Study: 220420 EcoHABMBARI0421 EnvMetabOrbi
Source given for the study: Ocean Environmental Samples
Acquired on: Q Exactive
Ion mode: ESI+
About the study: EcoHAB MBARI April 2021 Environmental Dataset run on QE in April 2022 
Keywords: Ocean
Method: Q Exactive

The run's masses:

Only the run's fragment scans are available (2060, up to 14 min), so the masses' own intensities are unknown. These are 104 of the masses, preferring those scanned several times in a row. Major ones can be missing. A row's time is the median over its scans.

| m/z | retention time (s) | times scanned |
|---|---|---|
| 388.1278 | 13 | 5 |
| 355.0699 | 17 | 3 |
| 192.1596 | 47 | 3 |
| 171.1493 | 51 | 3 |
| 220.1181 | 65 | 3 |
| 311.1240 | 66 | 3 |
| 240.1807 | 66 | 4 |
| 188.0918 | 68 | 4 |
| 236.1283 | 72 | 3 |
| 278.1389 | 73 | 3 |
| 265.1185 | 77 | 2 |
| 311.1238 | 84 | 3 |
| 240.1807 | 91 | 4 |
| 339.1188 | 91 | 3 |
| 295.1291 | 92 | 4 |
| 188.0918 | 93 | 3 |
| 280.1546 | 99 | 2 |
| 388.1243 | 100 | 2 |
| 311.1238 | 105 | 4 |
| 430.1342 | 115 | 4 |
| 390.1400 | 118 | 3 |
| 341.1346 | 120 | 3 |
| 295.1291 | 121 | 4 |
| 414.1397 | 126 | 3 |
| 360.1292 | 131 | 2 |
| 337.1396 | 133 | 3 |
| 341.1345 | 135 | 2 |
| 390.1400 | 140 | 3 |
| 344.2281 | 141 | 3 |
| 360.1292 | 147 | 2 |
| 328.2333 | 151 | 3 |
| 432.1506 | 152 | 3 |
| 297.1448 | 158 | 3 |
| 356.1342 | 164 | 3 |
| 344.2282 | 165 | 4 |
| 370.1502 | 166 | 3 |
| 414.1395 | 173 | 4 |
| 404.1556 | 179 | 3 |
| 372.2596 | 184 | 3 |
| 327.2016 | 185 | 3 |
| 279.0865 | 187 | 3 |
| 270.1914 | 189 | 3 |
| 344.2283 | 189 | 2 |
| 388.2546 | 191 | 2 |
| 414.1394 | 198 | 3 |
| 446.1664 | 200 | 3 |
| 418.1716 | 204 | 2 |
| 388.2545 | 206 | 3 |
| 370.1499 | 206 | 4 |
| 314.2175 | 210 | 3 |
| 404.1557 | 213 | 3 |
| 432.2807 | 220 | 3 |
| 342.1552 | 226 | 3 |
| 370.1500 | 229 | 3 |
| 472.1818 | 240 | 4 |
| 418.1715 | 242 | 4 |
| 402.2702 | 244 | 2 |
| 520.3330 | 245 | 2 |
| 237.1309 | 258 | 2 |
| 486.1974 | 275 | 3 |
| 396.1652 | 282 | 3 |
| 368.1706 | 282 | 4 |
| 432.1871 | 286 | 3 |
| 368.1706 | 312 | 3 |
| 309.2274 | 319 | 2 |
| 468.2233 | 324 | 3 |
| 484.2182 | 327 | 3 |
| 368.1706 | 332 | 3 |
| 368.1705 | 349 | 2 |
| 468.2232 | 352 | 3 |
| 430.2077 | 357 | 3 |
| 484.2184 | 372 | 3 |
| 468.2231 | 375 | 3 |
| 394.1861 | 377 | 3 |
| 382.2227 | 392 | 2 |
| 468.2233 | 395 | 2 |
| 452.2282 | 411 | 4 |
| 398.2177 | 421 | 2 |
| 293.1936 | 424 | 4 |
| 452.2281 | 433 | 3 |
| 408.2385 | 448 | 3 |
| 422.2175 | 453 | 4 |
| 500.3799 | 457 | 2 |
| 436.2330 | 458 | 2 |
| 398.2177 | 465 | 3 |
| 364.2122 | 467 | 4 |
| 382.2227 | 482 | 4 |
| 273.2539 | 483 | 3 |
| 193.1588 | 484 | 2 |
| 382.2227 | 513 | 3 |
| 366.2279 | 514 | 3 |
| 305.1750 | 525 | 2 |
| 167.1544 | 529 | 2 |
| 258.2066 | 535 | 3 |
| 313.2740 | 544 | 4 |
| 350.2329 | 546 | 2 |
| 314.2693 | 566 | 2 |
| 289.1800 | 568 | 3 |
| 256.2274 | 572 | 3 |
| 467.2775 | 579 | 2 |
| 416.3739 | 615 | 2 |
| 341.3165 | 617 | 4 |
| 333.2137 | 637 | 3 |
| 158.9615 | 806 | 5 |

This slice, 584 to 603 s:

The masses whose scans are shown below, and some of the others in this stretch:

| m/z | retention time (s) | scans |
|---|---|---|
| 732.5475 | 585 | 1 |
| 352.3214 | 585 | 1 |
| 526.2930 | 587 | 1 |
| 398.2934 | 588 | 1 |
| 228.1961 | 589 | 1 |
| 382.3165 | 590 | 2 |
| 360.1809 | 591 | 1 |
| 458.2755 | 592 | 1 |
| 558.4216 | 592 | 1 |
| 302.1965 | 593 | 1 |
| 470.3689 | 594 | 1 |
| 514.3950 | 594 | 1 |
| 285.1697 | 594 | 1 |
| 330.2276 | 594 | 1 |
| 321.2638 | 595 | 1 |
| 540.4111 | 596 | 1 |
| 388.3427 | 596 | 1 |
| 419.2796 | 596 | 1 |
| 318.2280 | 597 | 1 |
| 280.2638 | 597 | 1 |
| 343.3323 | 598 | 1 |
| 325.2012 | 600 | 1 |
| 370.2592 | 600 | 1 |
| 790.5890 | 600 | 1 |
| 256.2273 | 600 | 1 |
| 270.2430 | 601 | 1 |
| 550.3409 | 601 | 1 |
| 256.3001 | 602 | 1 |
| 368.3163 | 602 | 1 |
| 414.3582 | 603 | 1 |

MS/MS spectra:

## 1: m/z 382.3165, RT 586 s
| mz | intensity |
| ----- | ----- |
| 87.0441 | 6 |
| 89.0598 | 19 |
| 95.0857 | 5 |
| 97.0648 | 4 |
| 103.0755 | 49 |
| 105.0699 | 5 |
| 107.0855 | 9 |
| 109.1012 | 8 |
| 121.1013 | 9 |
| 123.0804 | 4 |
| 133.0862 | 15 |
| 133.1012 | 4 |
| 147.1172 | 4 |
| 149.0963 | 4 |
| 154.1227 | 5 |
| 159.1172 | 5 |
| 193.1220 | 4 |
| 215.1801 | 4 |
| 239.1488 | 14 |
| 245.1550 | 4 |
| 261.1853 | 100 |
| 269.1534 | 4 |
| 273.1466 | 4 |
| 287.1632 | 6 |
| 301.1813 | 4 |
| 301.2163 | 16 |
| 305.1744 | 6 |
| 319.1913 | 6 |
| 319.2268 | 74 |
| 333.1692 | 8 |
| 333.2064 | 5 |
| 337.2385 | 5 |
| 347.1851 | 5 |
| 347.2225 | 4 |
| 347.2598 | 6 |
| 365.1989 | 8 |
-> The ion is C19H44NO6+. This scan alone may not settle the call. Some main peaks are unassigned, so the spectrum may be mixed.

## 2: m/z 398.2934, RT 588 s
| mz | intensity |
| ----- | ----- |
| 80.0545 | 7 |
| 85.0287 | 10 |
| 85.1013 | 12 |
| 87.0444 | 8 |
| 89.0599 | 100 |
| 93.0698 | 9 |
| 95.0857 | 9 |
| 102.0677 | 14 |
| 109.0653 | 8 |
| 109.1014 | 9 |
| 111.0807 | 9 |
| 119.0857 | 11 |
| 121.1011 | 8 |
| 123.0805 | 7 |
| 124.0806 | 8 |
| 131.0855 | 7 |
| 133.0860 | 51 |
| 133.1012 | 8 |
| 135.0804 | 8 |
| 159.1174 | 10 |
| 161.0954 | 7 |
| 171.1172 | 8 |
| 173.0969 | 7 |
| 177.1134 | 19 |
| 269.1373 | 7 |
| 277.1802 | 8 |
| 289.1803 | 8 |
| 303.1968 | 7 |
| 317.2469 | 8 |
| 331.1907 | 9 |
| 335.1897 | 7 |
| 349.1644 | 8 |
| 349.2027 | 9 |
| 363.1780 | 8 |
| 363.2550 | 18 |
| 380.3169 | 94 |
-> Small ions: 171.1172 C13H15+, 159.1174 C12H15+, 135.0804 C9H11O+, 133.1012 C10H13+, 133.0860 C6H13O3+, 131.0855 C10H11+, 123.0805 C8H11O+, 121.1011 C9H13+, 119.0857 C9H11+, 111.0807 C7H11O+, 109.1014 C8H13+, 109.0653 C7H9O+, 95.0857 C7H11+, 93.0698 C7H9+, 89.0599 C4H9O2+, 87.0444 C4H7O2+, 85.1013 C6H13+, 85.0287 C4H5O2+. Possible markers: 133.0860 (polyethylene glycol unit), 89.0599 (polyethylene glycol unit).

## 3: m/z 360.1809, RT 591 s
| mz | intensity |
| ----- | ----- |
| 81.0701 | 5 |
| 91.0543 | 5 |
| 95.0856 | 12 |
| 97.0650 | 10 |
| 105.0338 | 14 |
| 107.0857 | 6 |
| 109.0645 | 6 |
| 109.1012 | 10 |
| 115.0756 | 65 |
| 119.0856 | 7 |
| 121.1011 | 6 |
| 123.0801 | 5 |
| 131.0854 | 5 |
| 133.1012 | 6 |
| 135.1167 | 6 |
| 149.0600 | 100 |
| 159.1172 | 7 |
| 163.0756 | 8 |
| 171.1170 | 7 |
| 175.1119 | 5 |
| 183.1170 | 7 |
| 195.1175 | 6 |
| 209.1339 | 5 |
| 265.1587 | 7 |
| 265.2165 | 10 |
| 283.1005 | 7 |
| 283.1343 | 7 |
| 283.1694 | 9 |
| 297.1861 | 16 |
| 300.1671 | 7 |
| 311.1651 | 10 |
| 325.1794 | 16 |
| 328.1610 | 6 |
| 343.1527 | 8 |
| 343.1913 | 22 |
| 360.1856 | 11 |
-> Ion formula probably C20H26NO5+. (p = 0.87).
Peak assignments: 81.0701: C6H9+; 91.0543: C7H7+; 95.0856: C7H11+; 97.0650: C6H9O+; 105.0338: C7H5O+; 107.0857: C8H11+; 109.0645: C7H9O+; 109.1012: C8H13+; 115.0756: C6H11O2+; 119.0856: C9H11+; 121.1011: C9H13+; 123.0801: C8H11O+; 131.0854: C10H11+; 133.1012: C10H13+; 135.1167: C10H15+; 149.0600: C9H9O2+; 159.1172: C12H15+; 163.0756: C10H11O2+ (loss of C10H15NO3); 171.1170: C13H15+ (loss of C7H11NO5); 175.1119: C12H15O+ (loss of C8H11NO4); 183.1170: C14H15+ (loss of C6H11NO5); 195.1175: C15H15+ (loss of C5H11NO5); 265.1587: C19H21O+ (loss of CH5NO4); 283.1694: C19H23O2+ (loss of CH3NO3)

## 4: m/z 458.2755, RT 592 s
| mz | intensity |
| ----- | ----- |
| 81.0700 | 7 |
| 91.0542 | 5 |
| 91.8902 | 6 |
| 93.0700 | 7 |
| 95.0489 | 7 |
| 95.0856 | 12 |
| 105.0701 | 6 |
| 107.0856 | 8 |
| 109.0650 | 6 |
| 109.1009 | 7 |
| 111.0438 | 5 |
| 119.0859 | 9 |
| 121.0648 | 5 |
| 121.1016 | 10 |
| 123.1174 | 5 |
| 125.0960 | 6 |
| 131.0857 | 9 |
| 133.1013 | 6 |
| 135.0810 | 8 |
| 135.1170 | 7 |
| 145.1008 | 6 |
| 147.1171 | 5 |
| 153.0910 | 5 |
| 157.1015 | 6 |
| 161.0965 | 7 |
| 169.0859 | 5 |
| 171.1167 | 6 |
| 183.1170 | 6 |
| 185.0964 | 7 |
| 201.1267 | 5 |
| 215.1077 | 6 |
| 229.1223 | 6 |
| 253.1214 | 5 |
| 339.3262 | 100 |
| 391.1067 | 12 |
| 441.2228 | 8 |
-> Small ions: 171.1167 C13H15+, 157.1015 C12H13+, 135.1170 C10H15+, 135.0810 C9H11O+, 133.1013 C10H13+, 131.0857 C10H11+, 125.0960 C8H13O+, 123.1174 C9H15+, 121.1016 C9H13+, 119.0859 C9H11+, 111.0438 C6H7O2+, 109.1009 C8H13+, 109.0650 C7H9O+, 107.0856 C8H11+, 105.0701 C8H9+, 95.0856 C7H11+, 95.0489 C6H7O+, 93.0700 C7H9+, 81.0700 C6H9+.

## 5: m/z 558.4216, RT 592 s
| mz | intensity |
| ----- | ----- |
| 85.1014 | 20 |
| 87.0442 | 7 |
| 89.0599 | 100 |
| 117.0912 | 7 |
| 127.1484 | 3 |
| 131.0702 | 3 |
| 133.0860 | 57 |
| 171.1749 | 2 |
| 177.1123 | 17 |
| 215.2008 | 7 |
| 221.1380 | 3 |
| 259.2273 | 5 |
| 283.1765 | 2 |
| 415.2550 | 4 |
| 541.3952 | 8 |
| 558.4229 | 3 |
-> [M+NH4]+ of C27H56O10; best candidate, uncertain: CCCCCCCCCOCCOCCOCCOCCOCCOCCOCCOCCOCCO. (p = 0.70). Class: Organooxygen compounds.
Structure candidates for C27H56O10 [M+NH4]+, most likely first: 0.70 CCCCCCCCCOCCOCCOCCOCCOCCOCCOCCOCCOCCO; 0.30 other
Peak assignments: 85.1014: C6H13+; 87.0442: C4H7O2+; 89.0599: C4H9O2+; 117.0912: C6H13O2+; 133.0860: C6H13O3+; 177.1123: C8H17O4+; 215.2008: C13H27O2+; 259.2273: C15H31O3+; 415.2550: C18H39O10+ (loss of C9H21N); 541.3952: C27H57O10+ (loss of NH3); 558.4229: precursor

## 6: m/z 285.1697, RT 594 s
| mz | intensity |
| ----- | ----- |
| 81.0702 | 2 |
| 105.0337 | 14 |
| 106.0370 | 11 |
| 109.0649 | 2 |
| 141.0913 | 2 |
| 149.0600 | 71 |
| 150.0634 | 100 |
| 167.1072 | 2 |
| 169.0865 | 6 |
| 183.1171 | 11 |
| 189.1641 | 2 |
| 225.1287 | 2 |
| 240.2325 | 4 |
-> Ion C15H25O5+, likely [M+H]+ of C15H24O5; structure open. Some main peaks are unassigned, so the spectrum may be mixed.

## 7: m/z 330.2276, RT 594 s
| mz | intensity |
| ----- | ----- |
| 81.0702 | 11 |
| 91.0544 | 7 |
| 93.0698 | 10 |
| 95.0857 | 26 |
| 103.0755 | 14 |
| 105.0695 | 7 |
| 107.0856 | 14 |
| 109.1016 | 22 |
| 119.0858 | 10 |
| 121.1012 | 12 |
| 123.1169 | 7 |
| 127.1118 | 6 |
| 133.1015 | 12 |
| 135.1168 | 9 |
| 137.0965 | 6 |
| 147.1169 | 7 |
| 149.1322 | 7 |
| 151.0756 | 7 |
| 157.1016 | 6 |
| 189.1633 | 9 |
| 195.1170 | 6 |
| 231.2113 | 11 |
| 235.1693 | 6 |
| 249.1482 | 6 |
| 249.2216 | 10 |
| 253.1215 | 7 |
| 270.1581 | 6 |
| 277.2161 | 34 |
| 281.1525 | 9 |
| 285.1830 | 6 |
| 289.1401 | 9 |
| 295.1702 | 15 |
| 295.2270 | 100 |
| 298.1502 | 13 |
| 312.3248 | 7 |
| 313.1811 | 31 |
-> Ion formula probably C17H32NO5+. This ion alone may not settle the call.

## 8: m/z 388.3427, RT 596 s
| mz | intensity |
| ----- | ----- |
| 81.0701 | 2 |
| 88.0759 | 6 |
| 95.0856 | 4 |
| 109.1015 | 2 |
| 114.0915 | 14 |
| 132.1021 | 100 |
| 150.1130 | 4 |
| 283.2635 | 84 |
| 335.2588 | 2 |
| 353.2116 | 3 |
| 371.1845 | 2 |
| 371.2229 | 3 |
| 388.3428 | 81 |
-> Tentatively 2-[bis(2-hydroxyethyl)amino]ethyl hexadecanoate, CCCCCCCCCCCCCCCC(=O)OCCN(CCO)CCO or a related isomer (C22H45NO4, [M+H]+). (p = 0.50).
Structure candidates for C22H45NO4 [M+H]+, most likely first: 0.43 2-[bis(2-hydroxyethyl)amino]ethyl hexadecanoate, CCCCCCCCCCCCCCCC(=O)OCCN(CCO)CCO; 0.57 other
Peak assignments: 88.0759: C4H10NO+; 95.0856: C7H11+; 114.0915: C6H12NO+; 132.1021: C6H14NO2+; 283.2635: C18H35O2+ (loss of C4H11NO2); 388.3428: precursor

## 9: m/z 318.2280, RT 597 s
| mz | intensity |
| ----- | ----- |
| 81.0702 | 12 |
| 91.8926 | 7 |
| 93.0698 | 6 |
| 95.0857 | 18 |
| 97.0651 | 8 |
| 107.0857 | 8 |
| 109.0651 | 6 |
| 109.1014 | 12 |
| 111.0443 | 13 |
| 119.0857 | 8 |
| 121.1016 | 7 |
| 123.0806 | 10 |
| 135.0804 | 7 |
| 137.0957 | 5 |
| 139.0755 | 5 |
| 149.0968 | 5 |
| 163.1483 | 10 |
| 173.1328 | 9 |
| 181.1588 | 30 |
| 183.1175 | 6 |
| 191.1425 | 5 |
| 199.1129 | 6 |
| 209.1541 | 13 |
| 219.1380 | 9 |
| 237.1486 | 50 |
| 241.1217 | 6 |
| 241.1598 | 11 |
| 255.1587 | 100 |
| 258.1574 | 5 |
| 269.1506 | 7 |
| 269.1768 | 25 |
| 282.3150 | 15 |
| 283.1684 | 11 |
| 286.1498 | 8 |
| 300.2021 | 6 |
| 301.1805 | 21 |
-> Ion formula probably C16H32NO5+. (p = 0.67).
Peak assignments: 81.0702: C6H9+; 93.0698: C7H9+; 95.0857: C7H11+; 97.0651: C6H9O+; 107.0857: C8H11+; 109.0651: C7H9O+; 109.1014: C8H13+; 111.0443: C6H7O2+; 119.0857: C9H11+; 121.1016: C9H13+; 123.0806: C8H11O+; 135.0804: C9H11O+; 137.0957: C9H13O+; 139.0755: C8H11O2+; 149.0968: C10H13O+; 163.1483: C12H19+; 173.1328: C13H17+; 181.1588: C12H21O+ (loss of C4H11NO4); 191.1425: C13H19O+; 209.1541: C13H21O2+; 219.1380: C14H19O2+; 237.1486: C14H21O3+; 255.1587: C14H23O4+

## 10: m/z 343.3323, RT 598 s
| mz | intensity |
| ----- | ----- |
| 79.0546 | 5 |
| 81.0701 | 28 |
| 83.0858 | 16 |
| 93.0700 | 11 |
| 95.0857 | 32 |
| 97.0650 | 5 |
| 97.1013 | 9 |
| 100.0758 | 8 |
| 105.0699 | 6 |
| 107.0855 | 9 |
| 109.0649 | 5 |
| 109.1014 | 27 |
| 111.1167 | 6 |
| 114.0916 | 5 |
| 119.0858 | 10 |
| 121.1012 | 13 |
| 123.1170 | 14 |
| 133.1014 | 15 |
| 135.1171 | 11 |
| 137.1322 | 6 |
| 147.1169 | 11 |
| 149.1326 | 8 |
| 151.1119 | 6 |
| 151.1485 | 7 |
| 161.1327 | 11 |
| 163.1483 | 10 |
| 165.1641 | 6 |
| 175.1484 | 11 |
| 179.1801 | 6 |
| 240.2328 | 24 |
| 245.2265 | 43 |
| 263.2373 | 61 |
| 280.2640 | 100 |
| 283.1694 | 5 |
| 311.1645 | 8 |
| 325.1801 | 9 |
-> Ranked ion formulas (unconfirmed): C20H43N2O2+ 0.36. Small ions: 165.1641 C12H21+, 151.1485 C11H19+, 137.1322 C10H17+, 135.1171 C10H15+, 133.1014 C10H13+, 123.1170 C9H15+, 121.1012 C9H13+, 119.0858 C9H11+, 114.0916 C6H12NO+, 111.1167 C8H15+, 109.1014 C8H13+, 109.0649 C7H9O+, 107.0855 C8H11+, 105.0699 C8H9+, 100.0758 C5H10NO+, 97.1013 C7H13+, 97.0650 C6H9O+, 95.0857 C7H11+, 93.0700 C7H9+, 83.0858 C6H11+, 81.0701 C6H9+, 79.0546 C6H7+.

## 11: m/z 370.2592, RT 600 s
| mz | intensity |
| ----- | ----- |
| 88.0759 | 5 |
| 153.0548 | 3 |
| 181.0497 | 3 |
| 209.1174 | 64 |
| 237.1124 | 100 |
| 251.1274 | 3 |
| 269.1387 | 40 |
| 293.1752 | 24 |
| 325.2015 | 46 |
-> Ion formula probably C20H36NO5+. (p = 0.58).
Peak assignments: 209.1174: C12H17O3+ (loss of C8H19NO2); 269.1387: C14H21O5+ (loss of C6H15N); 293.1752: C17H25O4+; 325.2015: C18H29O5+ (loss of C2H7N)

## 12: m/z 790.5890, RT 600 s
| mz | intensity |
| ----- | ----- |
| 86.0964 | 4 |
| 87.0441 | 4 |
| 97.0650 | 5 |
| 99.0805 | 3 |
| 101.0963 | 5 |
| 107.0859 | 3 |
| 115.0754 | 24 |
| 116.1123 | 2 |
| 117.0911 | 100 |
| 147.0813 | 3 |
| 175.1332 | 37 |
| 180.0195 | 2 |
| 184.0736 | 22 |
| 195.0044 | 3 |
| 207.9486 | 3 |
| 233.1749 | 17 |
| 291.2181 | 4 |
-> Likely CC(O)COC(C)COC(C)COC(C)COC(C)COC(C)COC(C)COC(C)COC(C)COC(C)COC(C)COC(C)COC(C)CO (C39H80O14, [M+NH4]+). (p = 0.75). Class: Organooxygen compounds.
Structure candidates for C39H80O14 [M+NH4]+, most likely first: 0.75 CC(O)COC(C)COC(C)COC(C)COC(C)COC(C)COC(C)COC(C)COC(C)COC(C)COC(C)COC(C)COC(C)CO; 0.25 other
Peak assignments: 87.0441: C4H7O2+; 97.0650: C6H9O+; 101.0963: C6H13O+; 115.0754: C6H11O2+; 117.0911: C6H13O2+; 175.1332: C9H19O3+; 233.1749: C12H25O4+

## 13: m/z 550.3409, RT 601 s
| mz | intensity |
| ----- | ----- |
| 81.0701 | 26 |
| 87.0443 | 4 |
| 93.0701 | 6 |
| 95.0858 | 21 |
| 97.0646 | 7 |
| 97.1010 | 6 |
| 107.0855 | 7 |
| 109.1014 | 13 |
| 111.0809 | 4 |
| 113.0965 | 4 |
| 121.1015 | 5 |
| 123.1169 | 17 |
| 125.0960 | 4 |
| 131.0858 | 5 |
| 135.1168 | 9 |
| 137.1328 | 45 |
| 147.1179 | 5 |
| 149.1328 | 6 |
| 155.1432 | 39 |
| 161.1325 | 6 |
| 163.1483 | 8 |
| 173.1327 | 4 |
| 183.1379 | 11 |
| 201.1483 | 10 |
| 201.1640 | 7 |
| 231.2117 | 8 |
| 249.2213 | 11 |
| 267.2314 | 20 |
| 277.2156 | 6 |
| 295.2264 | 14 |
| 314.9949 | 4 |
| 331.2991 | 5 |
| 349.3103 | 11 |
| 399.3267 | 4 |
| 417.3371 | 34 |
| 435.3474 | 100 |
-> Ion C27H52NO8S+, likely [M+NH4]+ of C27H48O8S; structure open. (p = 0.89).
Peak assignments: 81.0701: C6H9+; 93.0701: C7H9+; 95.0858: C7H11+; 97.0646: C6H9O+; 97.1010: C7H13+; 107.0855: C8H11+; 109.1014: C8H13+; 121.1015: C9H13+; 123.1169: C9H15+; 125.0960: C8H13O+; 131.0858: C10H11+; 135.1168: C10H15+; 137.1328: C10H17+; 147.1179: C11H15+; 149.1328: C11H17+; 155.1432: C10H19O+; 161.1325: C12H17+; 163.1483: C12H19+; 173.1327: C13H17+; 183.1379: C11H19O2+; 201.1483: C11H21O3+; 201.1640: C15H21+; 231.2117: C17H27+; 249.2213: C17H29O+; 267.2314: C17H31O2+; 277.2156: C18H29O2+; 295.2264: C18H31O3+; 331.2991: C23H39O+; 349.3103: C23H41O2+

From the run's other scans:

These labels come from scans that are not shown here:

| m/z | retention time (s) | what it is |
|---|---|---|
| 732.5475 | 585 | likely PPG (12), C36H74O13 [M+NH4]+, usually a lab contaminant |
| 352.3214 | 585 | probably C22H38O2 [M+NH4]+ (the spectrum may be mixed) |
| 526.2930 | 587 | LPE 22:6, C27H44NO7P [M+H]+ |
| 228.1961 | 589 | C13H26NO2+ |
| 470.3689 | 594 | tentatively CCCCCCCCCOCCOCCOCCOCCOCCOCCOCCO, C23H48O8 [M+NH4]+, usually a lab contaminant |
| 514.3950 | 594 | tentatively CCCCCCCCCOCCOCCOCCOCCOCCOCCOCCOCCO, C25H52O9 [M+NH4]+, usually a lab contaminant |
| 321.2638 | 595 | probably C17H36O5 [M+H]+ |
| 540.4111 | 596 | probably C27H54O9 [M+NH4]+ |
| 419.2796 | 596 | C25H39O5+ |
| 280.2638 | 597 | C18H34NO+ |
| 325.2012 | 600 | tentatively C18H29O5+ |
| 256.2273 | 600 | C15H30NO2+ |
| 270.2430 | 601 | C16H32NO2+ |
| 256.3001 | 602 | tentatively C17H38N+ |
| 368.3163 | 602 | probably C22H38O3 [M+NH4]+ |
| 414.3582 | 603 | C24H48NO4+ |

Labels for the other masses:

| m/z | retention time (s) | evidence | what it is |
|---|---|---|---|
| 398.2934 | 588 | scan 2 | unknown |
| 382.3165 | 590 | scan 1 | probably C19H44NO6+ (the spectrum may be mixed) |
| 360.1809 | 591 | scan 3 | tentatively C20H26NO5+ |
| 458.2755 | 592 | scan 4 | unknown |
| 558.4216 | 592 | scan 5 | tentatively CCCCCCCCCOCCOCCOCCOCCOCCOCCOCCOCCOCCO, C27H56O10 [M+NH4]+, usually a lab contaminant |
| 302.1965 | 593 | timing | probably [M+NH4]+ of the molecule that gives 285.1697 (C15H24O5) |
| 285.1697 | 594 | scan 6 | probably C15H24O5 [M+H]+ (the spectrum may be mixed) |
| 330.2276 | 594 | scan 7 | tentatively C17H32NO5+ |
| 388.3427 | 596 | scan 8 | tentatively 2-[bis(2-hydroxyethyl)amino]ethyl hexadecanoate or an isomer, C22H45NO4 [M+H]+, usually a lab contaminant |
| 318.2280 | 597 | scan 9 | tentatively C16H32NO5+ |
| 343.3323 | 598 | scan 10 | unknown |
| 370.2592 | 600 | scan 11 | tentatively C20H36NO5+ |
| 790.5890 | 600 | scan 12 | likely CC(O)COC(C)COC(C)COC(C)COC(C)COC(C)COC(C)COC(C)COC(C)COC(C)COC(C)COC(C)COC(C)CO, C39H80O14 [M+NH4]+, usually a lab contaminant |
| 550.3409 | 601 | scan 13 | probably C27H48O8S [M+NH4]+ |

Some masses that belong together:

- At 594 s, 2 masses probably come from one molecule, C15H24O5: 285.1697 [M+H]+ and 302.1965 [M+NH4]+.